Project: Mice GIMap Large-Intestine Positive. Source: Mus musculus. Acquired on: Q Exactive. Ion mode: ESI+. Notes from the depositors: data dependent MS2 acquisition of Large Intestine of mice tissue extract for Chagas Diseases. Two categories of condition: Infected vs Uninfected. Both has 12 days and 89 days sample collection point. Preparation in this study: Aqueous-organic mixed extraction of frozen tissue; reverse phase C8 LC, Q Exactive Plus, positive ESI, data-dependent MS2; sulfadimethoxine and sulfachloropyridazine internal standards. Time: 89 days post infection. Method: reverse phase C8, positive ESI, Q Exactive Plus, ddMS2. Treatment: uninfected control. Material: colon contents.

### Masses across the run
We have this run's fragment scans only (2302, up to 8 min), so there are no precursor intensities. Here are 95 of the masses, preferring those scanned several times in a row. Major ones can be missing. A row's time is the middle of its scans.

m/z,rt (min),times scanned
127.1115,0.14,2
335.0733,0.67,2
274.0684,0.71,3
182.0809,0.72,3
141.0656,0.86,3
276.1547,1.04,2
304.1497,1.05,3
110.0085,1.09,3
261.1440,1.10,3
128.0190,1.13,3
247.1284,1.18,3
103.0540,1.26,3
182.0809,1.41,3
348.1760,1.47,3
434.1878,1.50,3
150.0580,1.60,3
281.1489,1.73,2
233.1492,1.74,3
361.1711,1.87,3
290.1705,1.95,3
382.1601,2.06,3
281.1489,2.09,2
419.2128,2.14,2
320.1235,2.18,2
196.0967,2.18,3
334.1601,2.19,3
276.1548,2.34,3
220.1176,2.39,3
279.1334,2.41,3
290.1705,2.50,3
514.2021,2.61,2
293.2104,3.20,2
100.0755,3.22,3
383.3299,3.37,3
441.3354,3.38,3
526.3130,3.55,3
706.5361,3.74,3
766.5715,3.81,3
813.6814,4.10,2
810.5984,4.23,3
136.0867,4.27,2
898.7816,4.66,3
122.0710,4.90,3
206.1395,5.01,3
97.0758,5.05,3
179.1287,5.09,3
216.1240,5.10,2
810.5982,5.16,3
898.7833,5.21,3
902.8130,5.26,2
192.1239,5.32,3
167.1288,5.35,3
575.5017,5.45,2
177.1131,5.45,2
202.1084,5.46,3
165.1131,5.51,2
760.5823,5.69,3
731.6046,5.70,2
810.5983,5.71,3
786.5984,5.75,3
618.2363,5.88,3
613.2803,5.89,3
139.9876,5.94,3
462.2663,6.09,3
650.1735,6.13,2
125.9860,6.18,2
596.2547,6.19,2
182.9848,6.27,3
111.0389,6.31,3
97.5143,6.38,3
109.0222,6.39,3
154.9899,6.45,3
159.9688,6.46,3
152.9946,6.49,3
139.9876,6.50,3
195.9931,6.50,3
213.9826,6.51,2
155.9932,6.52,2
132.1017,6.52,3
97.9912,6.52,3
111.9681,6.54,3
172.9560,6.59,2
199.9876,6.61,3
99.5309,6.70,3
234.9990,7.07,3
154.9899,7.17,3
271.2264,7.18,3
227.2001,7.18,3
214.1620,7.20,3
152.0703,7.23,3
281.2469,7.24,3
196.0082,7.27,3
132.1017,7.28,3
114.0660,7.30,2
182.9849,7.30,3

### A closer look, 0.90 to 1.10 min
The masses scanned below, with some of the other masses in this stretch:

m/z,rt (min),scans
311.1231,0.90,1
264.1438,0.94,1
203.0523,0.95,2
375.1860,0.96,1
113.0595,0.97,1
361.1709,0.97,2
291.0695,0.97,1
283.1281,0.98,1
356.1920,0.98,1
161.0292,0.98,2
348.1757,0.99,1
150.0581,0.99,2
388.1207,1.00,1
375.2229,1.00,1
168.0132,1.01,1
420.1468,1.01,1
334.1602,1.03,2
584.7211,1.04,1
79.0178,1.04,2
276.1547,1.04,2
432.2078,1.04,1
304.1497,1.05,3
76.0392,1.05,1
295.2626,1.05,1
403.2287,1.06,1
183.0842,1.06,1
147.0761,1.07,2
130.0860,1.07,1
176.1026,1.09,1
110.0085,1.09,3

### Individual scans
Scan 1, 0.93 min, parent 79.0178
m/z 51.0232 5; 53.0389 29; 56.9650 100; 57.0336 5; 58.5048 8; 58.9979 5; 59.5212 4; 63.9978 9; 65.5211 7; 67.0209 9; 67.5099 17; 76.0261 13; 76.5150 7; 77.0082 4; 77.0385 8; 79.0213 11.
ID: Best ion formula, uncertain: C5H3O+. May be an in-source fragment. Some main peaks are unassigned, so the spectrum may be mixed.

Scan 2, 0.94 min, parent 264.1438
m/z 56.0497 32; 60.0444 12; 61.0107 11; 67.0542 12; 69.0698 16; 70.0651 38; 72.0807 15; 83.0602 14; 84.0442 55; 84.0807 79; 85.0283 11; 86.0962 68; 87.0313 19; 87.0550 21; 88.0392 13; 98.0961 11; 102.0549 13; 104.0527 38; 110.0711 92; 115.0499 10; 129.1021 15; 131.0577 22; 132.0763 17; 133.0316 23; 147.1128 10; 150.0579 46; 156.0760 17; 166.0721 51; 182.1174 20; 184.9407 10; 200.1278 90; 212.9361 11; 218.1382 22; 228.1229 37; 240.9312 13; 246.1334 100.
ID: Precursor loses H2O to 246.1334, 2 H2O to 228.1229, CH2O2 + H2O to 200.1278, C6H12O6 to 84.0807. Peaks explained: 246.1334 C11H20NO5+, 200.1278 C10H18NO3+, 86.0962 C5H12N+, 84.0807 C5H10N+, 84.0442 C4H6NO+, 70.0651 C4H8N+. Best ion formula, uncertain: C11H22NO6+. Estimated probability 0.86.

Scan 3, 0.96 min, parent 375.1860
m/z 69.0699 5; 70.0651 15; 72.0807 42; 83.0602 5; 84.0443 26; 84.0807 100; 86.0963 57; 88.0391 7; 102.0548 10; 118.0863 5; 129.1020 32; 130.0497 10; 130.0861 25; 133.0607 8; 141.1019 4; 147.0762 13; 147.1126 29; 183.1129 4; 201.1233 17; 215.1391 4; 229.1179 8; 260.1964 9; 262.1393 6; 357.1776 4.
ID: Fragments: 86.0963 C5H12N+, 84.0807 C5H10N+. Tentatively Asn-Glu-Ile, CCC(C)C(NC(=O)C(CCC(=O)O)NC(=O)C(N)CC(N)=O)C(=O)O or a related isomer (C15H26N4O7, [M+H]+). Estimated probability 0.51.

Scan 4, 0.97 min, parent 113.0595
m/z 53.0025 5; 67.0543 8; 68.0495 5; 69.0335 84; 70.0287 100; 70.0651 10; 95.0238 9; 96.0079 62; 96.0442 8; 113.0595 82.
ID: By mass alone: 70.0287 C3H4NO+, 69.0335 C4H5O+, 67.0543 C5H7+. Formula: undetermined. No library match.

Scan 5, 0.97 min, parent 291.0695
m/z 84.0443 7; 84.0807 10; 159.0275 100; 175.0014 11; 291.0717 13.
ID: Precursor loses C5H8O4 to 159.0275. Fragments: 159.0275 C5H4N4NaO+, 84.0807 C5H10N+, 84.0443 C4H6NO+. [M+Na]+ of C10H12N4O5; probably Inosine, O=c1nc[nH]c2c1ncn2C1OC(CO)C(O)C1O or a near isomer. Estimated probability 0.78.
Candidates for C10H12N4O5 [M+Na]+, with the chance of each: Inosine, O=c1nc[nH]c2c1ncn2C1OC(CO)C(O)C1O 0.39; something else 0.61

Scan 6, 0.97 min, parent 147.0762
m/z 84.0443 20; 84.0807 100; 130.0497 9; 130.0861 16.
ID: Fragments: 130.0497 C5H8NO3+, 84.0443 C4H6NO+. Composition C5H11N2O3+; not identified further.

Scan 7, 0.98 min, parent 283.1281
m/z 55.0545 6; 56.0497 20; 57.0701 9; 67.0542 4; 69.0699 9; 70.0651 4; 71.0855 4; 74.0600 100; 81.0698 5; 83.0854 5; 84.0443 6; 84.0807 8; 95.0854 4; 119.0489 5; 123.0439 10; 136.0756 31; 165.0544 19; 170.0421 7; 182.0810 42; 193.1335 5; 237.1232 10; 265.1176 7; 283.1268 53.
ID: Precursor loses CH2O2 to 237.1232. [M+H]+ of C13H18N2O5; probably Thr-Tyr, CC(O)C(N)C(=O)NC(Cc1ccc(O)cc1)C(=O)O or a near isomer. Estimated probability 0.74.

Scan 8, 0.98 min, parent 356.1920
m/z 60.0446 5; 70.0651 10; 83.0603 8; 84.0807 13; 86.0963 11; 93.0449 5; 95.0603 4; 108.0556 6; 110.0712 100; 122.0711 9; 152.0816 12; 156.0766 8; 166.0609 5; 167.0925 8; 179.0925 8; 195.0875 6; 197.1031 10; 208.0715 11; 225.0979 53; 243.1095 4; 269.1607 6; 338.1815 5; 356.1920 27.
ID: Assigned product ions: 225.0979 C9H13N4O3+, 152.0816 C7H10N3O+, 110.0712 C5H8N3+, 84.0807 C5H10N+. Likely formula C15H25N5O5 ([M+H]+, ion C15H26N5O5+). Estimated probability 1.00.
Candidates for C15H25N5O5 [M+H]+, with the chance of each: CCC(C)C(NC(=O)C(Cc1cnc[nH]1)NC(=O)C(N)CO)C(=O)O 0.11; CC(C)CC(NC(=O)C(Cc1cnc[nH]1)NC(=O)C(N)CO)C(=O)O 0.04; something else 0.85

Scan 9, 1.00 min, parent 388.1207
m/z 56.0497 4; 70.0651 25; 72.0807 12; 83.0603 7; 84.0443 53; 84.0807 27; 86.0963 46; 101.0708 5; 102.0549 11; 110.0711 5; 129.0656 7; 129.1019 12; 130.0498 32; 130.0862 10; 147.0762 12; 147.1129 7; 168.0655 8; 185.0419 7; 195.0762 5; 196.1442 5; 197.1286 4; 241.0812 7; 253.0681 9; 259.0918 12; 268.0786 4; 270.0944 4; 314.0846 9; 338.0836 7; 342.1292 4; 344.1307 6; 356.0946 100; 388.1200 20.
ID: Precursor loses CH4O to 356.0946. By mass alone: 130.0498 C5H8NO3+, 86.0963 C5H12N+, 84.0807 C5H10N+, 84.0443 C4H6NO+, 70.0651 C4H8N+. Often a marker: 86.0963 (leucine or isoleucine immonium), 84.0807 (lysine or pipecolate immonium), 84.0443 (glutamate or glutamine fragment); isomers are possible. Formula: undetermined. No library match.

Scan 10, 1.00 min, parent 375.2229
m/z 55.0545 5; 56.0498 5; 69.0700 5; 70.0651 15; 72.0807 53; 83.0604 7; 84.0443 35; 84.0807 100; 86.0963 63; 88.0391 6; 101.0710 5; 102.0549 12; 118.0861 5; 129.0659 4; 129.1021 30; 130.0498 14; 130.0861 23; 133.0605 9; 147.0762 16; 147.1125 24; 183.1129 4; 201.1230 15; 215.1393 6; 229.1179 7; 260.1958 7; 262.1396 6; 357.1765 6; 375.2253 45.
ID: Fragment formulas: 86.0963 C5H12N+, 84.0807 C5H10N+. Tentatively glutamylvalyllysine, CC(C)C(NC(=O)C(N)CCC(=O)O)C(=O)NC(CCCCN)C(=O)O or a related isomer (C16H30N4O6, [M+H]+). Estimated probability 0.55.

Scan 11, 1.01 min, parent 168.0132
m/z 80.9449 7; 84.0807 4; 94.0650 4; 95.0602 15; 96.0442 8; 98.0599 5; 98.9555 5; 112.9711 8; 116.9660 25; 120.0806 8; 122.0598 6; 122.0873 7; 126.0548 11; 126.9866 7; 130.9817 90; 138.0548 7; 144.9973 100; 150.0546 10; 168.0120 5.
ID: Formula: undetermined. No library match.

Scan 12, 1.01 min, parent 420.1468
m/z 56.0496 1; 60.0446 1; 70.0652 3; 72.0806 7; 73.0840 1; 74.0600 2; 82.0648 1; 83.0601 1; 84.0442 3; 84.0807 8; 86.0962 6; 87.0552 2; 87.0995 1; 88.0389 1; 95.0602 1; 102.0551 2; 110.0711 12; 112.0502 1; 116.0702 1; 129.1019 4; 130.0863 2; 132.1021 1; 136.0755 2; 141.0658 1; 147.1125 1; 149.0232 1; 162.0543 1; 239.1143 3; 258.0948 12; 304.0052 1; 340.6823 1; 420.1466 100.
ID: Precursor loses C6H10O5 to 258.0948. By mass alone: 129.1019 C6H13N2O+, 110.0711 C5H8N3+, 86.0962 C5H12N+, 84.0807 C5H10N+, 72.0806 C4H10N+. Often a marker: 110.0711 (histidine immonium), 86.0962 (leucine or isoleucine immonium), 84.0807 (lysine or pipecolate immonium); isomers are possible. Formula: undetermined. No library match.

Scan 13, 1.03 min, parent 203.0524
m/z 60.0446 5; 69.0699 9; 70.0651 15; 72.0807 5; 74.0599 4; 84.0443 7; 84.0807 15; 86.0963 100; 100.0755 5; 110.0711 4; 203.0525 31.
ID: By mass alone: 84.0443 C4H6NO+, 60.0446 C2H6NO+. Formula: undetermined. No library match.

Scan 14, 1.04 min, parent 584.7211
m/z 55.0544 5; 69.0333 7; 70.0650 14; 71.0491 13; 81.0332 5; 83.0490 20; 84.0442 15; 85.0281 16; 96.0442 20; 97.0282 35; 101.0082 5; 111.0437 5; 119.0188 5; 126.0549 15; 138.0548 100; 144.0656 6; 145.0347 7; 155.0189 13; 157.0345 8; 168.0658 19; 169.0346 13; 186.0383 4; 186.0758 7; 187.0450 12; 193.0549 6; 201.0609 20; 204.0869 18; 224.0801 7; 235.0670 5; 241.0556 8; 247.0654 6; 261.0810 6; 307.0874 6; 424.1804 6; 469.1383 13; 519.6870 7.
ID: By mass alone: 168.0658 C8H10NO3+, 138.0548 C7H8NO2+, 97.0282 C5H5O2+, 96.0442 C5H6NO+, 83.0490 C5H7O+. Formula: undetermined. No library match.

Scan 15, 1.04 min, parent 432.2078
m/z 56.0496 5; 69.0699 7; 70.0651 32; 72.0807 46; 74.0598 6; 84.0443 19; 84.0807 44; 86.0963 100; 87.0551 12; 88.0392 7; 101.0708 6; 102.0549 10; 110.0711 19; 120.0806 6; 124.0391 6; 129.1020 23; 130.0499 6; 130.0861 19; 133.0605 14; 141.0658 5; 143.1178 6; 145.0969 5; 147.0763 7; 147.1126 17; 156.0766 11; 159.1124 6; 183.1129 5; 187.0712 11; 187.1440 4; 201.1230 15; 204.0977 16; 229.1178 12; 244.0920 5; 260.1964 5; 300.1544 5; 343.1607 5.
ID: Likely formula C17H29N5O8 ([M+H]+, ion C17H30N5O8+). A better scan would help confirm this. Estimated probability 0.85.

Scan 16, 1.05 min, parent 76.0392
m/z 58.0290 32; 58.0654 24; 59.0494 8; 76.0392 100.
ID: Precursor loses H2O to 58.0290. Likely formula C2H5NO2 ([M+H]+, ion C2H6NO2+). Estimated probability 0.99.
Candidates for C2H5NO2 [M+H]+, with the chance of each: Glycine, NCC(=O)O 0.43; 2-hydroxyacetamide, NC(=O)CO 0.03; something else 0.54

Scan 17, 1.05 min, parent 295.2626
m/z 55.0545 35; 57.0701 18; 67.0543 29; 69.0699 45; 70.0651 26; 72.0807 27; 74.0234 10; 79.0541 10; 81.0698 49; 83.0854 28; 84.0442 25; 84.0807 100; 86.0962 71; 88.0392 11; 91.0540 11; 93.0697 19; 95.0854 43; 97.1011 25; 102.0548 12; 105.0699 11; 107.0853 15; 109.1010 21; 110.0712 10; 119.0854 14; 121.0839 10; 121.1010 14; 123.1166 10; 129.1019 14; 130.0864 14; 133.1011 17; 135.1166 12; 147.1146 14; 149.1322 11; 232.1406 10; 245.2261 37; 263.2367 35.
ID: Precursor loses CH4O to 263.2367. By mass alone: 95.0854 C7H11+, 86.0962 C5H12N+, 84.0807 C5H10N+, 81.0698 C6H9+, 69.0699 C5H9+. Often a marker: 86.0962 (leucine or isoleucine immonium), 84.0807 (lysine or pipecolate immonium); isomers are possible. Formula: undetermined. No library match.

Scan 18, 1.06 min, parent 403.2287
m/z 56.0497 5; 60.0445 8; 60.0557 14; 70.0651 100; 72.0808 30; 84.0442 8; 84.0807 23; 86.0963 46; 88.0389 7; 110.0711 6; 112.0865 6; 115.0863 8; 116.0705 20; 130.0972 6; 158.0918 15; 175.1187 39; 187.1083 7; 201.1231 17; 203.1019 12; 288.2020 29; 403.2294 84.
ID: Fragments: 175.1187 C6H15N4O2+, 86.0963 C5H12N+, 70.0651 C4H8N+. Tentatively leucylaspartylarginine, CC(C)CC(N)C(=O)NC(CC(=O)O)C(=O)NC(CCCN=C(N)N)C(=O)O or a related isomer (C16H30N6O6, [M+H]+). Estimated probability 0.51. Likely class: Polypeptides.

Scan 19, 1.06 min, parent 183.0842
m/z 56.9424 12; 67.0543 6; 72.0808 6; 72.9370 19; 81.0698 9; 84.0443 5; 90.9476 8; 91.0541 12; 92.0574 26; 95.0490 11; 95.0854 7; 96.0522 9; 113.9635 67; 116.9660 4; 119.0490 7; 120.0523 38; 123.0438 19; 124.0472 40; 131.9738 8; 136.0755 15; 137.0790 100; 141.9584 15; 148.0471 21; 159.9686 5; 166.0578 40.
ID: Precursor loses NH3 to 166.0578, H2O + NH3 to 148.0471, CH2O2 to 137.0790. Composition C9H12NO3+; not identified further. The selected precursor is its M+1 isotope peak.

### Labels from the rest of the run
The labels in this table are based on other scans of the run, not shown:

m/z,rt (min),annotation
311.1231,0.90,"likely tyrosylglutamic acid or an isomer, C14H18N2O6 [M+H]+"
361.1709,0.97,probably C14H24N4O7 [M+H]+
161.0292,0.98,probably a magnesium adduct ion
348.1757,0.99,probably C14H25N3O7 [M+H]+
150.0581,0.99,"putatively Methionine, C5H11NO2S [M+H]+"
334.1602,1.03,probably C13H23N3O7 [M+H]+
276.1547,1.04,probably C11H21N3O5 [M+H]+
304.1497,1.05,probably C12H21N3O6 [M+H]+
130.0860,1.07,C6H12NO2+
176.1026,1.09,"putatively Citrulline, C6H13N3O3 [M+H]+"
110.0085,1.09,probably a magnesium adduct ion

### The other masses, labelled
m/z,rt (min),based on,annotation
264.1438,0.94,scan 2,tentatively C11H22NO6+
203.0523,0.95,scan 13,unknown
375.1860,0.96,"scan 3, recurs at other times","tentatively Asn-Glu-Ile or an isomer, C15H26N4O7 [M+H]+ (perhaps background, or a peak's tail)"
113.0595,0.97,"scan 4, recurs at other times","unknown (perhaps background, or a peak's tail)"
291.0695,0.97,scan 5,"likely Inosine or an isomer, C10H12N4O5 [M+Na]+"
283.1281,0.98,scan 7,"likely Thr-Tyr or an isomer, C13H18N2O5 [M+H]+"
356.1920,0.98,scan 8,probably C15H25N5O5 [M+H]+
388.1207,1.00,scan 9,unknown
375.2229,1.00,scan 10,"tentatively glutamylvalyllysine or an isomer, C16H30N4O6 [M+H]+"
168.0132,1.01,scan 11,unknown
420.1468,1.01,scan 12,unknown
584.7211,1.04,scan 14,unknown
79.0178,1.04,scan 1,tentatively C5H3O+ (the spectrum may be mixed)
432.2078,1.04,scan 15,probably C17H29N5O8 [M+H]+
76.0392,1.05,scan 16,probably C2H5NO2 [M+H]+
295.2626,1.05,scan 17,unknown
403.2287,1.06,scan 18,"tentatively leucylaspartylarginine or an isomer, C16H30N6O6 [M+H]+"
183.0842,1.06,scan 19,perhaps an isotope peak of C9H12NO3+
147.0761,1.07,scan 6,probably C5H11N2O3+